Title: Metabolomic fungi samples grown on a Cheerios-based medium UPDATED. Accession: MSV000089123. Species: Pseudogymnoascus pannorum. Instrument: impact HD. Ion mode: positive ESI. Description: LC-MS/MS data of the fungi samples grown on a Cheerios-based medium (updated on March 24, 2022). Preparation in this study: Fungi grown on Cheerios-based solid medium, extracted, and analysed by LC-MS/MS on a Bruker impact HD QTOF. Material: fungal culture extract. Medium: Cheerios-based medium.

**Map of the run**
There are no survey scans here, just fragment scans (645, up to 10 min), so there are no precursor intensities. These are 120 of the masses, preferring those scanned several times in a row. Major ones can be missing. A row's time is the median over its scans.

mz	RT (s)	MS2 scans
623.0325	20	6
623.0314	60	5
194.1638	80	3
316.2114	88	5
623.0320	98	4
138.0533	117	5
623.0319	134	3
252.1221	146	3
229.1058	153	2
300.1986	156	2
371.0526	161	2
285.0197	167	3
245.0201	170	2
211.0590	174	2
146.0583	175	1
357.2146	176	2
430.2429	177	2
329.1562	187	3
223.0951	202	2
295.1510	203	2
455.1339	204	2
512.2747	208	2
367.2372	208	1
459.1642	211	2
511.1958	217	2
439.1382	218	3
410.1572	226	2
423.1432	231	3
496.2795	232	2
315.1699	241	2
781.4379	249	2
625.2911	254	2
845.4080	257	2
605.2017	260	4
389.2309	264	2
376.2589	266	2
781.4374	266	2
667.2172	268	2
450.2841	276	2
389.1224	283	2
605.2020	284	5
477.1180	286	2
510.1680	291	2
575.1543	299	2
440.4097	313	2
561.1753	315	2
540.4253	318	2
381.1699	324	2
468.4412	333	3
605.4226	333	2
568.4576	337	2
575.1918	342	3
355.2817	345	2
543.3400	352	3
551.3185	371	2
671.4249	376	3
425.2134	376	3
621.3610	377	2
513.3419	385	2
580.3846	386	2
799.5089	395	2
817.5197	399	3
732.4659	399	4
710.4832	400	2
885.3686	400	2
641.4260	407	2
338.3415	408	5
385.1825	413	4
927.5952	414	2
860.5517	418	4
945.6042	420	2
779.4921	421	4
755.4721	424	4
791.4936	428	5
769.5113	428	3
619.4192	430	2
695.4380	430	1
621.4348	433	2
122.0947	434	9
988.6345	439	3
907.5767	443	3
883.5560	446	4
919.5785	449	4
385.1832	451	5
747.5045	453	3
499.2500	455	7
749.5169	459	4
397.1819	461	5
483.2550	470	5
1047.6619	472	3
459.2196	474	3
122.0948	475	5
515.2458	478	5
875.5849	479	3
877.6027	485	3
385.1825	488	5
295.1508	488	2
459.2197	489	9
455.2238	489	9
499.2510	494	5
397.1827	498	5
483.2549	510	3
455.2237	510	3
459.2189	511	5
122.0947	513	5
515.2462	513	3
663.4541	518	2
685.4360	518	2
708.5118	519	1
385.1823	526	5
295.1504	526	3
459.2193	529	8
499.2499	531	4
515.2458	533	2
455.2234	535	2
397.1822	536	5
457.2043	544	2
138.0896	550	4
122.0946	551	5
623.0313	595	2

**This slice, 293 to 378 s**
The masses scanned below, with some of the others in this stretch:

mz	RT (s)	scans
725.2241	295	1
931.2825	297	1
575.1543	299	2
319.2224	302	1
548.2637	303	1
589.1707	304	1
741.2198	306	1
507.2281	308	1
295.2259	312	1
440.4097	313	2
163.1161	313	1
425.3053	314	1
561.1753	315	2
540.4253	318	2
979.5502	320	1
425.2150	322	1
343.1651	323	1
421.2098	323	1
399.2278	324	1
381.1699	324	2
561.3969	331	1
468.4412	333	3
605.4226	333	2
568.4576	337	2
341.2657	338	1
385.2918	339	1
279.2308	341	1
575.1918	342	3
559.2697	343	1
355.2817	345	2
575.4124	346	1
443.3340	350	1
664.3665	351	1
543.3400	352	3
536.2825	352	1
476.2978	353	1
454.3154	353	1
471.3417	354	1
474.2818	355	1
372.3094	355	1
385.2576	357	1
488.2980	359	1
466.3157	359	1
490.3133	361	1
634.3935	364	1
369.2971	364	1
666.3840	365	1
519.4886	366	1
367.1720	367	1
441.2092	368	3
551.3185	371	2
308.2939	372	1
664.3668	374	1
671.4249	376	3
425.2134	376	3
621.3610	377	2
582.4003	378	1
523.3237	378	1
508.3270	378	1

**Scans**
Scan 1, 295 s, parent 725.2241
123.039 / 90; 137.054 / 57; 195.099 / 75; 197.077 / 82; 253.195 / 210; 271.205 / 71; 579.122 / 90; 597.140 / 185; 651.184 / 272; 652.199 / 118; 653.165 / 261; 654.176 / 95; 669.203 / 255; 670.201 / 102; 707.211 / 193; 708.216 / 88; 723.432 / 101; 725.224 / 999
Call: Precursor loses H2O to 707.211. No confident formula. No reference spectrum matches.

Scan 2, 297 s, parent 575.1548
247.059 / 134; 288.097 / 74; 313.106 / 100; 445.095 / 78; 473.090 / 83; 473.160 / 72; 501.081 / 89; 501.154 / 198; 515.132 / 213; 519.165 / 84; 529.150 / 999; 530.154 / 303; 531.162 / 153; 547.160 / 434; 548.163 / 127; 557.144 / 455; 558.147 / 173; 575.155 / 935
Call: Precursor loses CO to 547.160, CO2 to 531.162, C2H4O2 to 515.132, C2H2O3 to 501.154. Ranked ion formulas (unconfirmed): C22H32NaO16+, score 0.71. If right, neutral C22H32O16, [M+Na]+. Under C22H32NaO16+: assigned product ions: 557.144 C22H30NaO15+, 547.160 C21H32NaO15+, 531.162 C21H32NaO14+, 529.150 C21H30NaO14+, 501.081 C18H22NaO15+, 473.090 C19H21O14+, 445.095 C18H21O13+, 313.106 C18H17O5+, 247.059 C13H11O5+. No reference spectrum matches.

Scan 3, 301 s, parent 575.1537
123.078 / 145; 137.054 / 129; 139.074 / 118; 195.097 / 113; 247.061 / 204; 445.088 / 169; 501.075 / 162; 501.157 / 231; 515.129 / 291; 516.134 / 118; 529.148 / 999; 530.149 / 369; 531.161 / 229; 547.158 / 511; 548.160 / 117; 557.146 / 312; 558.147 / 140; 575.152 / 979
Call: Precursor loses CO to 547.158, CO2 to 531.161, CH2O2 to 529.148, C2H4O2 to 515.129. No confident formula. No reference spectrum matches.

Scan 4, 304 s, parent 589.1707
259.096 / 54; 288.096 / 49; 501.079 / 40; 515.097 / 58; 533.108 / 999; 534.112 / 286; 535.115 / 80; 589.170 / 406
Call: Precursor loses C4H8 to 533.108. Ranked ion formulas (unconfirmed): C23H34NaO16+, score 0.16. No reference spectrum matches.

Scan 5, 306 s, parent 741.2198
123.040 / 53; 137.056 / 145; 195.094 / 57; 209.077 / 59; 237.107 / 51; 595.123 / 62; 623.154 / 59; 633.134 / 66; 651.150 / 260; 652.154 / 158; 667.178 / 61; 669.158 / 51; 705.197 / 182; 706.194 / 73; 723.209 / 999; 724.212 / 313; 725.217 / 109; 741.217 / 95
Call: Best ion formula, uncertain: C33H41O19+.
Assigned peaks: 741.217 C33H41O19+ (precursor); 723.209 C33H39O18+; 705.197 C33H37O17+; 669.158 C29H33O18+; 667.178 C30H35O17+; 652.154 C29H32O17+•; 651.150 C29H31O17+; 623.154 C28H31O16+; 595.123 C26H27O16+

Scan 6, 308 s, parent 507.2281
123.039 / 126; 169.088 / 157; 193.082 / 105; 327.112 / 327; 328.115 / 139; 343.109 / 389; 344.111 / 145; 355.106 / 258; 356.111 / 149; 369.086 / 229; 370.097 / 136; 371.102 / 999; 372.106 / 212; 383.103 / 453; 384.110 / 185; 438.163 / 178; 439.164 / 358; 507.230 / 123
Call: Best ion formula, uncertain: C32H31N2O4+.
Assigned peaks: 371.102 C22H15N2O4+; 369.086 C22H13N2O4+; 356.111 C22H16N2O3+•; 355.106 C22H15N2O3+; 343.109 C26H15O+; 169.088 C12H11N+•
Structure candidates for C32H30N2O4 [M+H]+, most likely first: Asterriquinone, C=CC(C)(C)n1cc(C2=C(O)C(=O)C(c3cn(C(C)(C)C=C)c4ccccc34)=C(O)C2=O)c2ccccc21, p=11%; Demethylasterriquinone B1, C=CC(C)(C)c1[nH]c2ccccc2c1C1=C(O)C(=O)C(c2c[nH]c3c(CC=C(C)C)cccc23)=C(O)C1=O, p=7%; C=CC(C)(C)n1cc(C2=C(O)C(=O)C(c3cc4ccccc4n3C(C)(C)C=C)=C(O)C2=O)c2ccccc21, p=4%; isoARQ, C=CC(C)(C)n1cc(C2=C(O)C(=O)C(c3c(CC=C(C)C)[nH]c4ccccc34)=C(O)C2=O)c2ccccc21, p=3%; none of these, p=75%

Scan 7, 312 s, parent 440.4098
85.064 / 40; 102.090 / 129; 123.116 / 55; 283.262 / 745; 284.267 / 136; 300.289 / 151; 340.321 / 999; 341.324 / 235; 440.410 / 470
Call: Likely formula C27H53NO3 ([M+H]+, ion C27H54NO3+).

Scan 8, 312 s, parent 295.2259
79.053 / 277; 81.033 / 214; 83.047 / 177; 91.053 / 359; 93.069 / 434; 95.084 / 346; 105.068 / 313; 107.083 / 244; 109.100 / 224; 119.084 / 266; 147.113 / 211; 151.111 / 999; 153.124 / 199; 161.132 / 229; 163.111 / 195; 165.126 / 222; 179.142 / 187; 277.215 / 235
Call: Likely formula C18H30O3 ([M+H]+, ion C18H31O3+).
Assigned peaks: 277.215 C18H29O2+; 179.142 C12H19O+; 165.126 C11H17O+; 163.111 C11H15O+; 151.111 C10H15O+; 119.084 C9H11+; 109.100 C8H13+; 95.084 C7H11+; 93.069 C7H9+; 91.053 C7H7+; 83.047 C5H7O+; 81.033 C5H5O+; 79.053 C6H7+

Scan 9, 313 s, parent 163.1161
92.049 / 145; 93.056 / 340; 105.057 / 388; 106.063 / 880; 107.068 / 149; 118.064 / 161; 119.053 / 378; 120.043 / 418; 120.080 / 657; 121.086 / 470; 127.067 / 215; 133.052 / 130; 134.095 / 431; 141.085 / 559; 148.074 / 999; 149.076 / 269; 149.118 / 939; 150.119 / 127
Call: No confident formula. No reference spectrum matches.

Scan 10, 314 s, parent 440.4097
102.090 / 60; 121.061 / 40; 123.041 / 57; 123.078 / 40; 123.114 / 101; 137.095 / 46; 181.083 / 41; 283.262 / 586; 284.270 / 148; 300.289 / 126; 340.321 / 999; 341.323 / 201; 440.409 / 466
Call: Best ion formula, uncertain: C27H54NO3+. A better scan would help confirm this.

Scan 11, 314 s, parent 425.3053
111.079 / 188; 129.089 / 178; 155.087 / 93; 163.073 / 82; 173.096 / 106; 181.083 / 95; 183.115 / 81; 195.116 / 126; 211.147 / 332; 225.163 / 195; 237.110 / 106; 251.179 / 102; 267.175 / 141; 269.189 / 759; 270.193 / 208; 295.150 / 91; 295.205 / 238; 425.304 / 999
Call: The ion is C28H41O3+.
Assigned peaks: 425.304 C28H41O3+ (precursor); 295.205 C21H27O+; 269.189 C19H25O+; 251.179 C19H23+; 225.163 C17H21+; 211.147 C16H19+; 195.116 C15H15+; 183.115 C14H15+; 181.083 C10H13O3+; 173.096 C12H13O+; 163.073 C10H11O2+; 129.089 C7H13O2+; 111.079 C7H11O+

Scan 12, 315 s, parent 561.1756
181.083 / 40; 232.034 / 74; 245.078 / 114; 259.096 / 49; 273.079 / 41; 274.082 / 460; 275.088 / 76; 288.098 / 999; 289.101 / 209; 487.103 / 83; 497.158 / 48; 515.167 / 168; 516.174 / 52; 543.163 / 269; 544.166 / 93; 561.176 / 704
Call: Precursor loses H2O to 543.163, CH2O2 to 515.167. Ranked ion formulas (unconfirmed): C22H34NaO15+, score 0.25. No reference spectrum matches.

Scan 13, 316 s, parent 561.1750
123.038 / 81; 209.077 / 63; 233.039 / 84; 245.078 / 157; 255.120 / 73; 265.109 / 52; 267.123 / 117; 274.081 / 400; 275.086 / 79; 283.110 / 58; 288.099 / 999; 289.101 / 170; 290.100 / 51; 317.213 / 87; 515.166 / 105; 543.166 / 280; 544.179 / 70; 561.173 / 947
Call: Precursor loses CH2O2 to 515.166. Ranked ion formulas (unconfirmed): C23H28F3N4O9+, score 0.16. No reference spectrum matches.

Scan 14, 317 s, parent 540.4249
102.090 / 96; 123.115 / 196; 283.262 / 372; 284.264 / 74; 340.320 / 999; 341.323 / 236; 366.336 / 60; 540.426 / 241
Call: Likely formula C31H57NO6 ([M+H]+, ion C31H58NO6+). Class: Fatty Acyls.
Assigned peaks: 540.426 C31H58NO6+ (precursor); 366.336 C23H44NO2+; 340.320 C21H42NO2+; 283.262 C18H35O2+; 123.115 C9H15+; 102.090 C5H12NO+
Structure candidates for C31H57NO6 [M+H]+, most likely first: CCCCCCCCCCCCCCCC(=O)OCCN1C(C)(C)CC(OC(=O)CCC(=O)O)CC1(C)C (in silico), p=23%; none of these, p=77%

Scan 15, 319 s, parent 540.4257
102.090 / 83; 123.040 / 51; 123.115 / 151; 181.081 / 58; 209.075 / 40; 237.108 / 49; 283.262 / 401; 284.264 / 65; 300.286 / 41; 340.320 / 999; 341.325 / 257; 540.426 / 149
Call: Likely formula C31H57NO6 ([M+H]+, ion C31H58NO6+). Class: Fatty Acyls.
Assigned peaks: 540.426 C31H58NO6+ (precursor); 340.320 C21H42NO2+; 300.286 C18H38NO2+; 283.262 C18H35O2+; 123.115 C9H15+; 102.090 C5H12NO+
Structure candidates for C31H57NO6 [M+H]+, most likely first: CCCCCCCCCCCCCCCC(=O)OCCN1C(C)(C)CC(OC(=O)CCC(=O)O)CC1(C)C (in silico), p=23%; none of these, p=77%

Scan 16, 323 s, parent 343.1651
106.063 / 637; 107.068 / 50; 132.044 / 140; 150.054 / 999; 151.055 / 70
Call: No confident formula. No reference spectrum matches. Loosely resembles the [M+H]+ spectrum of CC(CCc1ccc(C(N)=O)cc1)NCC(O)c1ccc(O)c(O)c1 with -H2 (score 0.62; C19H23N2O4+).

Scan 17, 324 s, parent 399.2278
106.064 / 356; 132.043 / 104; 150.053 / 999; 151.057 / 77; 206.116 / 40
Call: Tentatively CCCCOC(=O)Nc1ccc(Cc2ccc(NC(=O)OCCCC)cc2)cc1 or a related isomer (C23H30N2O4, [M+H]+). Class: Benzene and substituted derivatives.
Assigned peaks: 206.116 C12H16NO2+; 150.053 C8H8NO2+; 132.043 C8H6NO+; 106.064 C7H8N+
Structure candidates for C23H30N2O4 [M+H]+, most likely first: CCCCOC(=O)Nc1ccc(Cc2ccc(NC(=O)OCCCC)cc2)cc1, p=20%; CC(C)COC(=O)Nc1ccc(Cc2ccc(NC(=O)OCC(C)C)cc2)cc1, p=19%; none of these, p=61%

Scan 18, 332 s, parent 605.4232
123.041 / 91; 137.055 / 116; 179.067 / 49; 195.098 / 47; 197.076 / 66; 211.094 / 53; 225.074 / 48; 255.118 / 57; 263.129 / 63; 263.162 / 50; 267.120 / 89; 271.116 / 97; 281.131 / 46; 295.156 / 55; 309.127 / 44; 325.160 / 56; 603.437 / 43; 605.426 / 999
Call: No confident formula. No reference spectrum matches.

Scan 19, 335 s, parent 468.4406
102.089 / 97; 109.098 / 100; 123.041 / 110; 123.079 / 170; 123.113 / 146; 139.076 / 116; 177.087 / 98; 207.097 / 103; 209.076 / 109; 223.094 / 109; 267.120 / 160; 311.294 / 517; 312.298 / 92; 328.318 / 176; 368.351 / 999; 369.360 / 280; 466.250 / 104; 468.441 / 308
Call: Best ion formula, uncertain: C29H58NO3+.

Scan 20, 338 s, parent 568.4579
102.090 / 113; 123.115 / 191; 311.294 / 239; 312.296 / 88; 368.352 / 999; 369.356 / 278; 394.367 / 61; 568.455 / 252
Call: Likely formula C33H61NO6 ([M+H]+, ion C33H62NO6+).

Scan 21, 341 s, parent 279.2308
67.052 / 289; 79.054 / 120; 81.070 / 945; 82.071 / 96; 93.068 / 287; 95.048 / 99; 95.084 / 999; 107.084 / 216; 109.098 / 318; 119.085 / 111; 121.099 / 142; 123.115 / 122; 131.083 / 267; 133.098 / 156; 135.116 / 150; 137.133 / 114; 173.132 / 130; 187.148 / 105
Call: The ion is C18H31O2+. Class: Fatty Acyls.
Assigned peaks: 135.116 C10H15+; 123.115 C9H15+; 121.099 C9H13+; 119.085 C9H11+; 107.084 C8H11+; 95.084 C7H11+; 95.048 C6H7O+; 93.068 C7H9+; 81.070 C6H9+; 79.054 C6H7+

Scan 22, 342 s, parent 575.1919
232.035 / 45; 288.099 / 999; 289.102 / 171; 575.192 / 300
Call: Possibly a dimer of the ion at 288.099. Ranked ion formulas (unconfirmed): C23H36NaO15+, score 0.09. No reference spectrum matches.

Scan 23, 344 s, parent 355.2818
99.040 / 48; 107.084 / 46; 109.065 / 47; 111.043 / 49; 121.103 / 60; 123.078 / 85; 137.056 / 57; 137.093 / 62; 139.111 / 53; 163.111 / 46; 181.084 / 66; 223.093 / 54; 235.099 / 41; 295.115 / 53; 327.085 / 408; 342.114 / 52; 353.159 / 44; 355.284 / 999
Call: Best ion formula, uncertain: C21H39O4+. A better scan would help confirm this.

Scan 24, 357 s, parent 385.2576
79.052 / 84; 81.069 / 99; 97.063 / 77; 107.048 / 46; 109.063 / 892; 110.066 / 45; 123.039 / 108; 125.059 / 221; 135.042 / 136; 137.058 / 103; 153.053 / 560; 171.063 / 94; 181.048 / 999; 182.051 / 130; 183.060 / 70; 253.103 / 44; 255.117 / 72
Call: Likely formula C21H36O6 ([M+H]+, ion C21H37O6+).
Assigned peaks: 181.048 C9H9O4+; 171.063 C8H11O4+; 153.053 C8H9O3+; 137.058 C8H9O2+; 135.042 C8H7O2+; 125.059 C7H9O2+; 109.063 C7H9O+; 107.048 C7H7O+; 81.069 C6H9+
Structure candidates for C21H36O6 [M+H]+, most likely first: tributyl cyclohexane-1,2,3-tricarboxylate, CCCCOC(=O)C1CCCC(C(=O)OCCCC)C1C(=O)OCCCC, p=11%; tributyl cyclohexane-1,2,4-tricarboxylate, CCCCOC(=O)C1CCC(C(=O)OCCCC)C(C(=O)OCCCC)C1, p=7%; tributyl cyclohexane-1,3,5-tricarboxylate, CCCCOC(=O)C1CC(C(=O)OCCCC)CC(C(=O)OCCCC)C1, p=4%; tris(2-methylpropyl) cyclohexane-1,2,3-tricarboxylate, CC(C)COC(=O)C1CCCC(C(=O)OCC(C)C)C1C(=O)OCC(C)C, p=3%; none of these, p=75%

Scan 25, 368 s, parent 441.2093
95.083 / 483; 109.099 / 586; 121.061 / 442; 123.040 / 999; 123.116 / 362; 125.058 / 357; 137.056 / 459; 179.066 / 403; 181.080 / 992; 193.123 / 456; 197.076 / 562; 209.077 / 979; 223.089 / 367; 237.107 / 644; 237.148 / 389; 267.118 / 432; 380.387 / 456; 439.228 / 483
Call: Best ion formula, uncertain: C20H34NaO9+. A better scan would help confirm this.
Assigned peaks: 267.118 C12H20NaO5+; 237.148 C14H21O3+; 237.107 C11H18NaO4+; 209.077 C9H14NaO4+; 197.076 C8H14NaO4+; 179.066 C8H12NaO3+; 137.056 C6H10NaO2+; 125.058 C7H9O2+; 123.116 C9H15+; 121.061 C6H10NaO+; 109.099 C8H13+

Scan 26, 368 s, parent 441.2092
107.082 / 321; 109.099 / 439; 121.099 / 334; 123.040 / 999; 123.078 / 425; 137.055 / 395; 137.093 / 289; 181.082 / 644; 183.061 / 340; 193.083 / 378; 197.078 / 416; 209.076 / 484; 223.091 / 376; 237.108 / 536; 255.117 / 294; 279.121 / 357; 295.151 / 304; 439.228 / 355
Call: Likely formula C20H34O9 ([M+Na]+, ion C20H34NaO9+). A better scan would help confirm this.
Assigned peaks: 255.117 C11H20NaO5+; 237.108 C11H18NaO4+; 223.091 C10H16NaO4+; 209.076 C9H14NaO4+; 183.061 C7H12NaO4+; 181.082 C8H14NaO3+; 137.093 C7H14NaO+; 137.055 C6H10NaO2+; 123.078 C6H12NaO+; 121.099 C9H13+; 109.099 C8H13+

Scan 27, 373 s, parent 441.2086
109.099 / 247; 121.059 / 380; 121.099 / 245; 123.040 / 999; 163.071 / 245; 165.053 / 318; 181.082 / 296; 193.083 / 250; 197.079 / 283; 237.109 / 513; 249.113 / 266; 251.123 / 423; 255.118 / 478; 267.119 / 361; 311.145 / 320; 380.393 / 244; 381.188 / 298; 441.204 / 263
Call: Likely formula C20H34O9 ([M+Na]+, ion C20H34NaO9+). A better scan would help confirm this.
Assigned peaks: 381.188 C20H29O7+; 255.118 C11H20NaO5+; 251.123 C12H20NaO4+; 197.079 C10H13O4+; 193.083 C9H14NaO3+; 181.082 C8H14NaO3+; 165.053 C9H9O3+; 163.071 C8H12NaO2+; 121.099 C9H13+; 109.099 C8H13+

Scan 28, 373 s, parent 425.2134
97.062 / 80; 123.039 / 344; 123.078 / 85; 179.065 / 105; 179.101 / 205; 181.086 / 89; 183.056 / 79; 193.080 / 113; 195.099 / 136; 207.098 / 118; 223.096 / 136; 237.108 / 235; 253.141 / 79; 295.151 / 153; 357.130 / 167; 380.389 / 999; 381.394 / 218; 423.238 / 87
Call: Best ion formula, uncertain: C20H34NaO8+. A better scan would help confirm this. Some main peaks are unassigned, so the spectrum may be mixed.

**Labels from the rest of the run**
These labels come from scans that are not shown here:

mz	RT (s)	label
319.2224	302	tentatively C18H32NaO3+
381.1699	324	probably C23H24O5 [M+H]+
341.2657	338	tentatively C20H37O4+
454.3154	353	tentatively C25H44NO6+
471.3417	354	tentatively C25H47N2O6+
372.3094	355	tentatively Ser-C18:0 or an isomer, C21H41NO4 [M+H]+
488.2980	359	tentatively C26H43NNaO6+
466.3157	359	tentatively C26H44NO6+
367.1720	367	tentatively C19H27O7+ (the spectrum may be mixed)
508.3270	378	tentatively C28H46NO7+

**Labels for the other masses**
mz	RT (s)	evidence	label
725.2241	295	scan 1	not assigned
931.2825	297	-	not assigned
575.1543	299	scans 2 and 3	not assigned
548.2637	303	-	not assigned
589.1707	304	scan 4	not assigned
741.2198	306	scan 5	tentatively C33H41O19+
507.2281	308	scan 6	tentatively C32H31N2O4+
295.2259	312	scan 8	probably C18H30O3 [M+H]+
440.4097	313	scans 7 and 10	probably C27H53NO3 [M+H]+
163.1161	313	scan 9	not assigned
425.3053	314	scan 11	C28H41O3+
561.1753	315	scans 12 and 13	not assigned
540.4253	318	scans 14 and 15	probably C31H57NO6 [M+H]+
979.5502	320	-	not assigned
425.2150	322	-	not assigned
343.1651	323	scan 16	not assigned
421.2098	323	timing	probably [M+Na]+ of the molecule that gives 399.2278 (tentatively CCCCOC(=O)Nc1ccc(Cc2ccc(NC(=O)OCCCC)cc2)cc1 or an isomer), usually a lab contaminant
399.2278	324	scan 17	tentatively CCCCOC(=O)Nc1ccc(Cc2ccc(NC(=O)OCCCC)cc2)cc1 or an isomer, C23H30N2O4 [M+H]+, usually a lab contaminant
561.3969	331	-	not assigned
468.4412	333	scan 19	tentatively C29H58NO3+
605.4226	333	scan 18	not assigned
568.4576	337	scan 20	probably C33H61NO6 [M+H]+
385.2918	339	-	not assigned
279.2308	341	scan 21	C18H31O2+
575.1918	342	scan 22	not assigned
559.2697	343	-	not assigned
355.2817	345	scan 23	tentatively C21H39O4+
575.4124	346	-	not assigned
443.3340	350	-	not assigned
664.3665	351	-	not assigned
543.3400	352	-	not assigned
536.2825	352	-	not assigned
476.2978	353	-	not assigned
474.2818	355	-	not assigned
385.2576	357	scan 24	probably C21H36O6 [M+H]+
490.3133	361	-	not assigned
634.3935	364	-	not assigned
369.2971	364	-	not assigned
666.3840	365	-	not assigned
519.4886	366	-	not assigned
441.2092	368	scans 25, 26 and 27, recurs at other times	probably C20H34O9 [M+Na]+ (perhaps background, or a peak's tail)
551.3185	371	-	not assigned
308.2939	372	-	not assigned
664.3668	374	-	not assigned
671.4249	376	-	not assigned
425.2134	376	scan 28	tentatively C20H34NaO8+ (the spectrum may be mixed)
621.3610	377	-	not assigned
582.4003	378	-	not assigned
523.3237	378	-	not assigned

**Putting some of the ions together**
- At 324 s, 2 masses probably come from one molecule, tentatively CCCCOC(=O)Nc1ccc(Cc2ccc(NC(=O)OCCCC)cc2)cc1 or an isomer (C23H30N2O4), usually a lab contaminant: 399.2278 [M+H]+ and 421.2098 [M+Na]+.